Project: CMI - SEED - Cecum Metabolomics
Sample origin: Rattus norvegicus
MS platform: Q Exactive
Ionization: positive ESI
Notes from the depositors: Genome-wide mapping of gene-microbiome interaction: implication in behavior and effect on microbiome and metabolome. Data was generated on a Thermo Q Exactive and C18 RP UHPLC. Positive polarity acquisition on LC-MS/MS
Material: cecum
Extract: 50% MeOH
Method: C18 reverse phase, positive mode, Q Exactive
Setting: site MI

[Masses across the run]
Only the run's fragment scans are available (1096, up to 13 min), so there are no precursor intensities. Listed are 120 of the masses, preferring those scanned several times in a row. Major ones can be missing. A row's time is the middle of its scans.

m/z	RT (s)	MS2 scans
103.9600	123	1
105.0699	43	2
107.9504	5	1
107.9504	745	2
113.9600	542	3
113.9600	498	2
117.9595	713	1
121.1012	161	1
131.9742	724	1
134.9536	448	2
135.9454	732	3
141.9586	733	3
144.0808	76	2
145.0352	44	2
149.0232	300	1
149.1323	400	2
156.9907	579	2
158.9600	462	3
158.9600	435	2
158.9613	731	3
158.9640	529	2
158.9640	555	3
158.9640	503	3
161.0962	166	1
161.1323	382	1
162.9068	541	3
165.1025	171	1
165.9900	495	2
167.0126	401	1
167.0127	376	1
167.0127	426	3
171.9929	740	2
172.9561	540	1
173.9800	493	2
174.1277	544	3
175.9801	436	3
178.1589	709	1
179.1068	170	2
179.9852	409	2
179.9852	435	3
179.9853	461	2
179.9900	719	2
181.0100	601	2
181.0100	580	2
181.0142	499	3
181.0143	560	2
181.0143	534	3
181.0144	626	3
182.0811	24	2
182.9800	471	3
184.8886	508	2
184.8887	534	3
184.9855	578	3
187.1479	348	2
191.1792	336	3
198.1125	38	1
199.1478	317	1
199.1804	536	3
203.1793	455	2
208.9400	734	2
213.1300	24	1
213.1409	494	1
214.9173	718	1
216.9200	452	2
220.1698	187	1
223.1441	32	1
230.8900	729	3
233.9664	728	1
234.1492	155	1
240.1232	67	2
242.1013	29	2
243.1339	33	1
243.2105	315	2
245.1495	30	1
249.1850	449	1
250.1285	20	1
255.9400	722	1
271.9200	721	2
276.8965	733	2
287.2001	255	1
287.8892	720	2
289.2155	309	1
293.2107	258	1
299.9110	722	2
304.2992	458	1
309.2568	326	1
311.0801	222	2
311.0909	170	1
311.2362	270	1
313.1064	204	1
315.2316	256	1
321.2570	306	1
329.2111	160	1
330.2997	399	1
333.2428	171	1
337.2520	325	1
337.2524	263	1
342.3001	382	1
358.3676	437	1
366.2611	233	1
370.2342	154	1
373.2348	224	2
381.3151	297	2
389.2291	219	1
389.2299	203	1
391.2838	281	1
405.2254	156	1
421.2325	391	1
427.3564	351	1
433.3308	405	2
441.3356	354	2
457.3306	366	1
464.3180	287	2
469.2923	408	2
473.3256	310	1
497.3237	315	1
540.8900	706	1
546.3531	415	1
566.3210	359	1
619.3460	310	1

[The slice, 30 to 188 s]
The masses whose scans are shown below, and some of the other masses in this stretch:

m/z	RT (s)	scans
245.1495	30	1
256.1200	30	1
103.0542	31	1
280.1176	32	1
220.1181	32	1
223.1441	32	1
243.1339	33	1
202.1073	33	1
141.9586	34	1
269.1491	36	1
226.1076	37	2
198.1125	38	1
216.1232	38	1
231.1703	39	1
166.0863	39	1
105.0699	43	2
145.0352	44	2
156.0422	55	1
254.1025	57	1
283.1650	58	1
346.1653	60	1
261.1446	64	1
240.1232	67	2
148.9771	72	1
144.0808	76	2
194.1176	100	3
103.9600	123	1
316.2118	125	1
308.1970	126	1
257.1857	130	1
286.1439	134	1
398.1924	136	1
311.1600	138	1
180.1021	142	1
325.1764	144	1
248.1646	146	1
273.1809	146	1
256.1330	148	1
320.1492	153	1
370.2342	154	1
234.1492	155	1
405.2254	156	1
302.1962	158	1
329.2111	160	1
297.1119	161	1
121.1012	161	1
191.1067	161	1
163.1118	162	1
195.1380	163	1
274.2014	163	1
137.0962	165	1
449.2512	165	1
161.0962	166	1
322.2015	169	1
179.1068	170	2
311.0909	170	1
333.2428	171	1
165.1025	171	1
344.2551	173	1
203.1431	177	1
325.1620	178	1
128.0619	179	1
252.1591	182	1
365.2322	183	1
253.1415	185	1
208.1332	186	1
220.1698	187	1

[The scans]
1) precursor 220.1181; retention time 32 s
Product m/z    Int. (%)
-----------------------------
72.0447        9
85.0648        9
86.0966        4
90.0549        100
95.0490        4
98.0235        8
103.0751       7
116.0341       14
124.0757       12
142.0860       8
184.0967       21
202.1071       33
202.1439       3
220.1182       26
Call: Level 2: pantothenic acid | C9H17NO5 | [M+H]+ | CC(C)(CO)C(O)C(=O)NCCC(=O)O Isomers are not excluded.
Assigned peaks:
  220.1182 precursor
  202.1071 C9H16NO4+
  184.0967 C9H14NO3+
  142.0860 C7H12NO2+
  124.0757 C7H10NO+
  116.0341 C4H6NO3+ (*C(=O)NCCC(=O)O)
  103.0751 C5H11O2+ (*C(O)C(C)(C)CO)
  98.0235 C4H4NO2+
  95.0490 C6H7O+
  90.0549 C3H8NO2+
  86.0966 C5H12N+
  85.0648 C5H9O+
  72.0447 C3H6NO+

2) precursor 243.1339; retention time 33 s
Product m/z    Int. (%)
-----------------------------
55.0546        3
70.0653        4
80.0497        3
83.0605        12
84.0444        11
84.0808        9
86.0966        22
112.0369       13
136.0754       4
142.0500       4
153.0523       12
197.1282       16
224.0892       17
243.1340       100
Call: Composition C11H19N2O4+; not identified further.
Assigned peaks:
  243.1340 precursor
  197.1282 C10H17N2O2+
  142.0500 C6H8NO3+
  136.0754 C8H10NO+
  86.0966 C5H12N+
  84.0808 C5H10N+
  84.0444 C4H6NO+
  83.0605 C4H7N2+
  80.0497 C5H6N+
  70.0653 C4H8N+
  55.0546 C4H7+

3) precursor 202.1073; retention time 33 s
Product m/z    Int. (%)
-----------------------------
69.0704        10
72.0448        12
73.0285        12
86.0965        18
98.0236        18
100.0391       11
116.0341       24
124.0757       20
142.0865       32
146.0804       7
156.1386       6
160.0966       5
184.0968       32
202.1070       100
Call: Appears at about the same time as scan 1, and together they fit one molecule, C9H17NO5, as [M+H]+ there and [M+H-H2O]+ here. The ion is then C9H16NO4+.
Assigned peaks:
  202.1070 precursor
  184.0968 C9H14NO3+
  160.0966 C7H14NO3+
  146.0804 C6H12NO3+
  142.0865 C7H12NO2+
  124.0757 C7H10NO+
  116.0341 C4H6NO3+
  100.0391 C4H6NO2+
  98.0236 C4H4NO2+
  86.0965 C5H12N+
  73.0285 C3H5O2+
  72.0448 C3H6NO+
  69.0704 C5H9+

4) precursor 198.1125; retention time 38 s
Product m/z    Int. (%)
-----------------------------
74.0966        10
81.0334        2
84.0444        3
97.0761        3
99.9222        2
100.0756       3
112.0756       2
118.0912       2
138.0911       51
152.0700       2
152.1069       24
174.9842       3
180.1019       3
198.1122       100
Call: Composition C10H16NO3+; not identified further.
Assigned peaks:
  198.1122 precursor
  180.1019 C10H14NO2+
  152.1069 C9H14NO+
  152.0700 C8H10NO2+
  138.0911 C8H12NO+
  112.0756 C6H10NO+
  100.0756 C5H10NO+
  84.0444 C4H6NO+
  74.0966 C4H12N+

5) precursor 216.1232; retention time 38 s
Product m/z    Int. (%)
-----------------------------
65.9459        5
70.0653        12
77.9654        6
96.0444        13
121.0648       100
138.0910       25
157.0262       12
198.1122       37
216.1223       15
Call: C10H18NO4+; most likely C10H17NO4 as [M+H]+. No structure assigned.
Assigned peaks:
  216.1223 precursor
  198.1122 C10H16NO3+
  138.0910 C8H12NO+
  121.0648 C8H9O+
  96.0444 C5H6NO+
  70.0653 C4H8N+

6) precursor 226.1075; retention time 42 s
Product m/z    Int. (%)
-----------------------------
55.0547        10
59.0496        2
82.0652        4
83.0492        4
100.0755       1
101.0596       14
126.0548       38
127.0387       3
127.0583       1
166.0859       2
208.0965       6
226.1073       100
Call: C11H16NO4+; most likely C11H15NO4 as [M+H]+. No structure assigned.
Ranked candidates for C11H15NO4 [M+H]+:
  5-(3-hydroxy-2-methyl-4-oxo-1-pyridinyl)pentanoic acid, Cc1c(O)c(=O)ccn1CCCCC(=O)O, p=0.17
  Cc1cc(O)cc(=O)n1CCCCC(=O)O (in silico), p=0.06
  not listed, p=0.77
Assigned peaks:
  226.1073 precursor
  208.0965 C11H14NO3+
  166.0859 C9H12NO2+
  127.0387 C6H7O3+
  126.0548 C6H8NO2+
  101.0596 C5H9O2+
  83.0492 C5H7O+
  82.0652 C5H8N+
  59.0496 C3H7O+
  55.0547 C4H7+

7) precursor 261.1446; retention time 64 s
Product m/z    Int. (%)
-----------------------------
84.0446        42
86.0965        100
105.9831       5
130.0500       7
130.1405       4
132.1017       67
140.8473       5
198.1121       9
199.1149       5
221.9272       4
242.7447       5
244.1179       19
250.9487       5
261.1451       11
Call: Putatively gamma-Glutamylleucine (C11H20N2O5, [M+H]+): CC(C)CC(N=C(O)CCC(N)C(=O)O)C(=O)O Stereochemistry is not determined.
Assigned peaks:
  261.1451 precursor
  244.1179 C11H18NO5+
  198.1121 C10H16NO3+
  132.1017 C6H14NO2+
  130.0500 C5H8NO3+
  86.0965 C5H12N+
  84.0446 C4H6NO+

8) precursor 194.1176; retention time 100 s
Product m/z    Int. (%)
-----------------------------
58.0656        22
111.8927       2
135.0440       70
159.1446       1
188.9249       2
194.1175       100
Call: C11H16NO2+; most likely C11H15NO2 as [M+H]+. No structure assigned.
Ranked candidates for C11H15NO2 [M+H]+:
  1,3-Benzodioxolylbutanamine, CCC(N)Cc1ccc2c(c1)OCO2, p=0.22
  3-[[ethyl(methyl)amino]methyl]benzoic acid, CCN(C)Cc1cccc(C(=O)O)c1, p=0.05
  not listed, p=0.73
Assigned peaks:
  194.1175 precursor
  135.0440 C8H7O2+
  58.0656 C3H8N+

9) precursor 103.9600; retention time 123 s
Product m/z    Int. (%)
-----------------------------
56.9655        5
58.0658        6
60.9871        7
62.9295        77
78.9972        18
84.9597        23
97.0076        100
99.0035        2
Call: Likely inorganic or metal-containing ion.

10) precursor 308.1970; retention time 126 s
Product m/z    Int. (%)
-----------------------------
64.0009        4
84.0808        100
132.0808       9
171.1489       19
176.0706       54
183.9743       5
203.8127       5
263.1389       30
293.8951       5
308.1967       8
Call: Composition C16H26N3O3+; not identified further.
Assigned peaks:
  308.1967 precursor
  263.1389 C14H19N2O3+
  176.0706 C10H10NO2+
  171.1489 C9H19N2O+
  132.0808 C9H10N+
  84.0808 C5H10N+

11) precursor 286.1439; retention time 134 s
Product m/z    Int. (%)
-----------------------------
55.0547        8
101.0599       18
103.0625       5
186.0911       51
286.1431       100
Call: Composition C17H20NO3+; not identified further.
Assigned peaks:
  286.1431 precursor
  186.0911 C12H12NO+
  101.0599 C5H9O2+
  55.0547 C4H7+

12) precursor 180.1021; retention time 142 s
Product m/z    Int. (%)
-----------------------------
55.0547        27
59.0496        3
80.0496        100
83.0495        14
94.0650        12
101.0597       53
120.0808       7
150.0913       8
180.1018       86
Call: Composition C10H14NO2+; not identified further.
Ranked candidates for C10H14NO2 [M]+:
  carboxybutylpyridinium, O=C(O)CCCC[n+]1ccccc1, p=0.29
  not listed, p=0.71
Assigned peaks:
  180.1018 precursor
  150.0913 C9H12NO+
  120.0808 C8H10N+
  101.0597 C5H9O2+
  94.0650 C6H8N+
  83.0495 C5H7O+
  80.0496 C5H6N+
  55.0547 C4H7+

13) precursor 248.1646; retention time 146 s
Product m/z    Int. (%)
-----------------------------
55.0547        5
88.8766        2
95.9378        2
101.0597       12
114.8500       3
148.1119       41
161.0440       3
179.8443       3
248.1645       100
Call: Composition C15H22NO2+; not identified further.
Assigned peaks:
  248.1645 precursor
  148.1119 C10H14N+
  101.0597 C5H9O2+
  55.0547 C4H7+

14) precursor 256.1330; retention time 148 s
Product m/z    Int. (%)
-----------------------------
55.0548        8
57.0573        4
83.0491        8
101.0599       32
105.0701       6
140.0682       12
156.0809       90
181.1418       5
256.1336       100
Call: C16H18NO2+; most likely C16H18NO2 as [M]+. No structure assigned. Class: Pyridines and derivatives.
Ranked candidates for C16H18NO2 [M]+:
  O=C(O)CCCC[n+]1ccc(-c2ccccc2)cc1 (in silico), p=0.18
  O=C(O)CCCC[n+]1cccc(-c2ccccc2)c1 (in silico), p=0.03
  not listed, p=0.79
Assigned peaks:
  256.1336 precursor
  156.0809 C11H10N+
  105.0701 C8H9+
  101.0599 C5H9O2+
  83.0491 C5H7O+
  55.0548 C4H7+

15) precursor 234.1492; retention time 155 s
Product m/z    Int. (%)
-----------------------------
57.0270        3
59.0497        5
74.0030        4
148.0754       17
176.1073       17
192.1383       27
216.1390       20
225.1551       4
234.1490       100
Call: Composition C14H20NO2+; not identified further.
Assigned peaks:
  234.1490 precursor
  216.1390 C14H18NO+
  192.1383 C12H18NO+
  176.1073 C11H14NO+
  148.0754 C9H10NO+
  59.0497 C3H7O+

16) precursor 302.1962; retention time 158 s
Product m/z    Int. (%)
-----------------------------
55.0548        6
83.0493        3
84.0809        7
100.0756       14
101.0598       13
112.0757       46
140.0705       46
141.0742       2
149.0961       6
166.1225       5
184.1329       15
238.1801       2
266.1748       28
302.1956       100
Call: C15H28NO5+; most likely C15H27NO5 as [M+H]+. No structure assigned.
Assigned peaks:
  302.1956 precursor
  266.1748 C15H24NO3+
  238.1801 C14H24NO2+
  184.1329 C10H18NO2+
  166.1225 C10H16NO+
  149.0961 C10H13O+
  140.0705 C7H10NO2+
  112.0757 C6H10NO+
  101.0598 C5H9O2+
  100.0756 C5H10NO+
  84.0809 C5H10N+
  83.0493 C5H7O+
  55.0548 C4H7+

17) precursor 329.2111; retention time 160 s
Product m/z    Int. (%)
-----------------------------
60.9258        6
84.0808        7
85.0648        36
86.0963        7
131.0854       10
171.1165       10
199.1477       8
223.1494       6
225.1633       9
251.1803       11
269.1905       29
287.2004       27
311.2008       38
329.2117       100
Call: The ion is best explained as C21H29O3+.
Assigned peaks:
  329.2117 precursor
  311.2008 C21H27O2+
  287.2004 C19H27O2+
  269.1905 C19H25O+
  251.1803 C19H23+
  225.1633 C17H21+
  199.1477 C15H19+
  171.1165 C13H15+
  131.0854 C10H11+
  85.0648 C5H9O+

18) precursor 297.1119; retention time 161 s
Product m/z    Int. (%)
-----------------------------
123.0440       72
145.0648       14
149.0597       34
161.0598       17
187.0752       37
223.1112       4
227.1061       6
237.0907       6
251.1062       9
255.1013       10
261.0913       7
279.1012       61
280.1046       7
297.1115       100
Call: Composition C18H17O4+; not identified further.
Assigned peaks:
  297.1115 precursor
  279.1012 C18H15O3+
  261.0913 C18H13O2+
  255.1013 C16H15O3+
  251.1062 C17H15O2+
  237.0907 C16H13O2+
  227.1061 C15H15O2+
  223.1112 C16H15O+
  187.0752 C12H11O2+
  161.0598 C10H9O2+
  149.0597 C9H9O2+
  145.0648 C10H9O+
  123.0440 C7H7O2+

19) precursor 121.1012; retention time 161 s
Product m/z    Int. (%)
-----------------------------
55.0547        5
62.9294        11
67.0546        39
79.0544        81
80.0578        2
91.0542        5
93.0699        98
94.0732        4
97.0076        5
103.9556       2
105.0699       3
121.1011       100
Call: Composition C9H13+; not identified further.
Assigned peaks:
  121.1011 precursor
  93.0699 C7H9+
  91.0542 C7H7+
  79.0544 C6H7+
  67.0546 C5H7+
  55.0547 C4H7+

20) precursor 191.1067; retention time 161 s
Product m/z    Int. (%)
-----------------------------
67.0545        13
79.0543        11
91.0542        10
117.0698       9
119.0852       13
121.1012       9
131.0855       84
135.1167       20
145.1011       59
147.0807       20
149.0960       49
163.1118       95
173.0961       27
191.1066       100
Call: Composition C12H15O2+; not identified further.
Assigned peaks:
  191.1066 precursor
  173.0961 C12H13O+
  163.1118 C11H15O+
  149.0960 C10H13O+
  147.0807 C10H11O+
  145.1011 C11H13+
  135.1167 C10H15+
  131.0855 C10H11+
  121.1012 C9H13+
  119.0852 C9H11+
  117.0698 C9H9+
  91.0542 C7H7+
  79.0543 C6H7+
  67.0545 C5H7+

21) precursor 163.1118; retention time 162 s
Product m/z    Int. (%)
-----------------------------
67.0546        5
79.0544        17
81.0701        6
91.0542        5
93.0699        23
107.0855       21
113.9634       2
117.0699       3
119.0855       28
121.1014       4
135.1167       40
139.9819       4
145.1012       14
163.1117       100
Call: Composition C11H15O+; not identified further.
Assigned peaks:
  163.1117 precursor
  145.1012 C11H13+
  135.1167 C10H15+
  121.1014 C9H13+
  119.0855 C9H11+
  117.0699 C9H9+
  107.0855 C8H11+
  93.0699 C7H9+
  91.0542 C7H7+
  81.0701 C6H9+
  79.0544 C6H7+
  67.0546 C5H7+

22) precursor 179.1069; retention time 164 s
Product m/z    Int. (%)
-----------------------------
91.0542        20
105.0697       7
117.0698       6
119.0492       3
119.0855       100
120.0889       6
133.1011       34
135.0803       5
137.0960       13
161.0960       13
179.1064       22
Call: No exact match. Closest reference: 3-hydroxy-4,6-nonadienoic acid, CCC=CC=CC(O)CC(=O)O ([M+H-H2O]+ 153.0910), shifted by +26.0157 (+C2H2). That gives C11H15O2+. Reads as C2H2 more (two carbons and a double bond). The formula is firmer than the structure.
Assigned peaks:
  179.1064 precursor
  161.0960 C11H13O+
  137.0960 C9H13O+
  135.0803 C9H11O+
  133.1011 C10H13+
  119.0855 C9H11+
  117.0698 C9H9+
  105.0697 C8H9+
  91.0542 C7H7+

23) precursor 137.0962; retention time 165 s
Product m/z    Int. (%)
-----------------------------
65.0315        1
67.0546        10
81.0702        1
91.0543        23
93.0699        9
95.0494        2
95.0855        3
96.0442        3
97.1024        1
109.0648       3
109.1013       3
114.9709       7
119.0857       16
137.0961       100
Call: Composition C9H13O+; not identified further.
Assigned peaks:
  137.0961 precursor
  119.0857 C9H11+
  109.1013 C8H13+
  109.0648 C7H9O+
  95.0855 C7H11+
  95.0494 C6H7O+
  93.0699 C7H9+
  91.0543 C7H7+
  81.0702 C6H9+
  67.0546 C5H7+

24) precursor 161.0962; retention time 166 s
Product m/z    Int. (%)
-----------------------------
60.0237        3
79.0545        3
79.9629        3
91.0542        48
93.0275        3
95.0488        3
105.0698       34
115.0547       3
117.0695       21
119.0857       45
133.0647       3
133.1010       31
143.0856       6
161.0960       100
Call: Composition C11H13O+; not identified further.
Assigned peaks:
  161.0960 precursor
  143.0856 C11H11+
  133.1010 C10H13+
  133.0647 C9H9O+
  119.0857 C9H11+
  117.0695 C9H9+
  115.0547 C9H7+
  105.0698 C8H9+
  95.0488 C6H7O+
  91.0542 C7H7+
  79.0545 C6H7+

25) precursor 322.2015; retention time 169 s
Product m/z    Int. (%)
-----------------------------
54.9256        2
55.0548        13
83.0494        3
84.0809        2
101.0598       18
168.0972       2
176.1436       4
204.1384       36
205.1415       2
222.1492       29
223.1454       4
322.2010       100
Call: Composition C18H28NO4+; not identified further.
Assigned peaks:
  322.2010 precursor
  222.1492 C13H20NO2+
  204.1384 C13H18NO+
  176.1436 C12H18N+
  101.0598 C5H9O2+
  84.0809 C5H10N+
  83.0494 C5H7O+
  55.0548 C4H7+

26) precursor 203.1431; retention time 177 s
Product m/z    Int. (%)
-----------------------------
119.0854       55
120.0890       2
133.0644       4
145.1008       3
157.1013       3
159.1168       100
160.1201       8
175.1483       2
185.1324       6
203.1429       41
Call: Composition C14H19O+; not identified further.
Assigned peaks:
  203.1429 precursor
  185.1324 C14H17+
  159.1168 C12H15+
  119.0854 C9H11+

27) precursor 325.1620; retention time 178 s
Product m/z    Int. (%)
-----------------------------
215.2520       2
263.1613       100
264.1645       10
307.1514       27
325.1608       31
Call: C15H26NaO6+; most likely C15H26O6 as [M+Na]+. No structure assigned.
Assigned peaks:
  325.1608 precursor
  307.1514 C15H24NaO5+
  263.1613 C14H24NaO3+

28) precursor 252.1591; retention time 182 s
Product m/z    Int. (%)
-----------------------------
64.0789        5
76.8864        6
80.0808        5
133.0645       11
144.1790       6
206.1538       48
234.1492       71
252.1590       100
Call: C14H22NO3+; most likely C14H21NO3 as [M+H]+. No structure assigned.
Ranked candidates for C14H21NO3 [M+H]+:
  CC(C)CC(NCCc1ccc(O)cc1)C(=O)O, p=0.10
  8-(5-hydroxy-6-methyl-2-pyridinyl)octanoic acid, Cc1nc(CCCCCCCC(=O)O)ccc1O, p=0.06
  2-[(2-hydroxy-2-phenylethyl)amino]-4-methylpentanoic acid, CC(C)CC(NCC(O)c1ccccc1)C(=O)O, p=0.05
  not listed, p=0.79
Assigned peaks:
  252.1590 precursor
  234.1492 C14H20NO2+
  206.1538 C13H20NO+
  133.0645 C9H9O+

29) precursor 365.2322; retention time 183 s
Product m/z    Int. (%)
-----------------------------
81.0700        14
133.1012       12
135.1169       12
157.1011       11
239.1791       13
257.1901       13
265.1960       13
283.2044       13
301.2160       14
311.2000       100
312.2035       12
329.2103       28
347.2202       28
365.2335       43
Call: C21H33O5+; most likely C21H32O5 as [M+H]+. No structure assigned.
Ranked candidates for C21H32O5 [M+H]+:
  3a,11b,21-Trihydroxy-20-oxo-5b-pregnan-18-al, CC12CCC(O)CC1CCC1C2C(O)CC2(C=O)C(C(=O)CO)CCC12, p=0.27
  Tetrahydrocortisone, CC12CCC(O)CC1CCC1C2C(=O)CC2(C)C1CCC2(O)C(=O)CO, p=0.16
  Tetrahydroaldosterone, CC12CCC(O)CC1CCC1C2C2CC3(C(O)O2)C(C(=O)CO)CCC13, p=0.05
  not listed, p=0.52
Assigned peaks:
  365.2335 precursor
  347.2202 C21H31O4+
  329.2103 C21H29O3+
  311.2000 C21H27O2+
  301.2160 C20H29O2+
  283.2044 C20H27O+
  265.1960 C20H25+
  257.1901 C18H25O+
  239.1791 C18H23+
  157.1011 C12H13+
  135.1169 C10H15+
  133.1012 C10H13+
  81.0700 C6H9+

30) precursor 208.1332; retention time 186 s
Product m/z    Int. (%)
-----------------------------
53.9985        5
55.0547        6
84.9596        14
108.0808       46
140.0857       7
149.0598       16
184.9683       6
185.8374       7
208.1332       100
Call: Composition C12H18NO2+; not identified further.
Assigned peaks:
  208.1332 precursor
  149.0598 C9H9O2+
  108.0808 C7H10N+
  55.0547 C4H7+

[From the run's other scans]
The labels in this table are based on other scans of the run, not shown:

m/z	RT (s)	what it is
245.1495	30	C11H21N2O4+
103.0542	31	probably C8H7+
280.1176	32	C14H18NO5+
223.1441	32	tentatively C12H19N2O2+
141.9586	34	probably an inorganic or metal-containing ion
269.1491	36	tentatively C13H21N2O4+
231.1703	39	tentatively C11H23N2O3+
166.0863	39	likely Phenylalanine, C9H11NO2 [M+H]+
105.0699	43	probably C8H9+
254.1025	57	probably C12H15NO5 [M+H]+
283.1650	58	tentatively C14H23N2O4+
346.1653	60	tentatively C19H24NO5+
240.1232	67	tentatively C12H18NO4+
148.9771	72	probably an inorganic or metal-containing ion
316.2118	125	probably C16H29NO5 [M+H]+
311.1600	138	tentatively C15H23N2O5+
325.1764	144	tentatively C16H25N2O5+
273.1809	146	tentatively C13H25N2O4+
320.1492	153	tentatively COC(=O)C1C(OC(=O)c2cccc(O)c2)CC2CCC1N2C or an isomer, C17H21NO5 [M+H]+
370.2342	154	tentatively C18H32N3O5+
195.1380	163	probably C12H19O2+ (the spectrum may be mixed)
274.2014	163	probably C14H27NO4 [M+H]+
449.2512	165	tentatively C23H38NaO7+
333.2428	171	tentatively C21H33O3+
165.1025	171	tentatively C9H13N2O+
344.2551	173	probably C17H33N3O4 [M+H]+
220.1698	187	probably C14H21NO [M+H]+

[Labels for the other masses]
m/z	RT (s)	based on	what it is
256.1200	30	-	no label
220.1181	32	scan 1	putatively pantothenic acid, C9H17NO5 [M+H]+
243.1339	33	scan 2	C11H19N2O4+
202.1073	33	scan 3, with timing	probably [M+H-H2O]+ of the molecule that gives 220.1181 (putatively pantothenic acid)
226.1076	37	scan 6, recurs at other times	probably C11H15NO4 [M+H]+ (perhaps background, or a peak's tail)
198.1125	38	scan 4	C10H16NO3+
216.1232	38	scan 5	probably C10H17NO4 [M+H]+
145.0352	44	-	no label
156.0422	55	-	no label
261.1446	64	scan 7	putatively gamma-Glutamylleucine or an isomer, C11H20N2O5 [M+H]+
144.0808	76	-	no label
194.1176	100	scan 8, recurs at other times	probably C11H15NO2 [M+H]+ (perhaps background, or a peak's tail)
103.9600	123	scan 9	probably an inorganic or metal-containing ion
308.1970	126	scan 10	C16H26N3O3+
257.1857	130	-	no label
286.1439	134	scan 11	C17H20NO3+
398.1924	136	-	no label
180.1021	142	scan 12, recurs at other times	C10H14NO2+ (perhaps background, or a peak's tail)
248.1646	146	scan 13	C15H22NO2+
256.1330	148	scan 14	probably C16H18NO2 [M]+
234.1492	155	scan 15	C14H20NO2+
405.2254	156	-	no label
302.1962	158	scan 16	probably C15H27NO5 [M+H]+
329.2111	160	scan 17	C21H29O3+
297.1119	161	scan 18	C18H17O4+
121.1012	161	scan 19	C9H13+
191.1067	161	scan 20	C12H15O2+
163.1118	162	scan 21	C11H15O+
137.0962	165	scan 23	C9H13O+
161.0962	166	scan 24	C11H13O+
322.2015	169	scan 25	C18H28NO4+
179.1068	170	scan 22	C11H15O2+
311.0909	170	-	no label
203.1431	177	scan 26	C14H19O+
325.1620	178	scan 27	probably C15H26O6 [M+Na]+
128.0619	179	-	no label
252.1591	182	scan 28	probably C14H21NO3 [M+H]+
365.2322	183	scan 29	probably C21H32O5 [M+H]+
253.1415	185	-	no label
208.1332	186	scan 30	C12H18NO2+

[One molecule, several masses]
- At 32 s, 2 masses probably come from one molecule, putatively pantothenic acid (C9H17NO5): 220.1181 [M+H]+ and 202.1073 [M+H-H2O]+.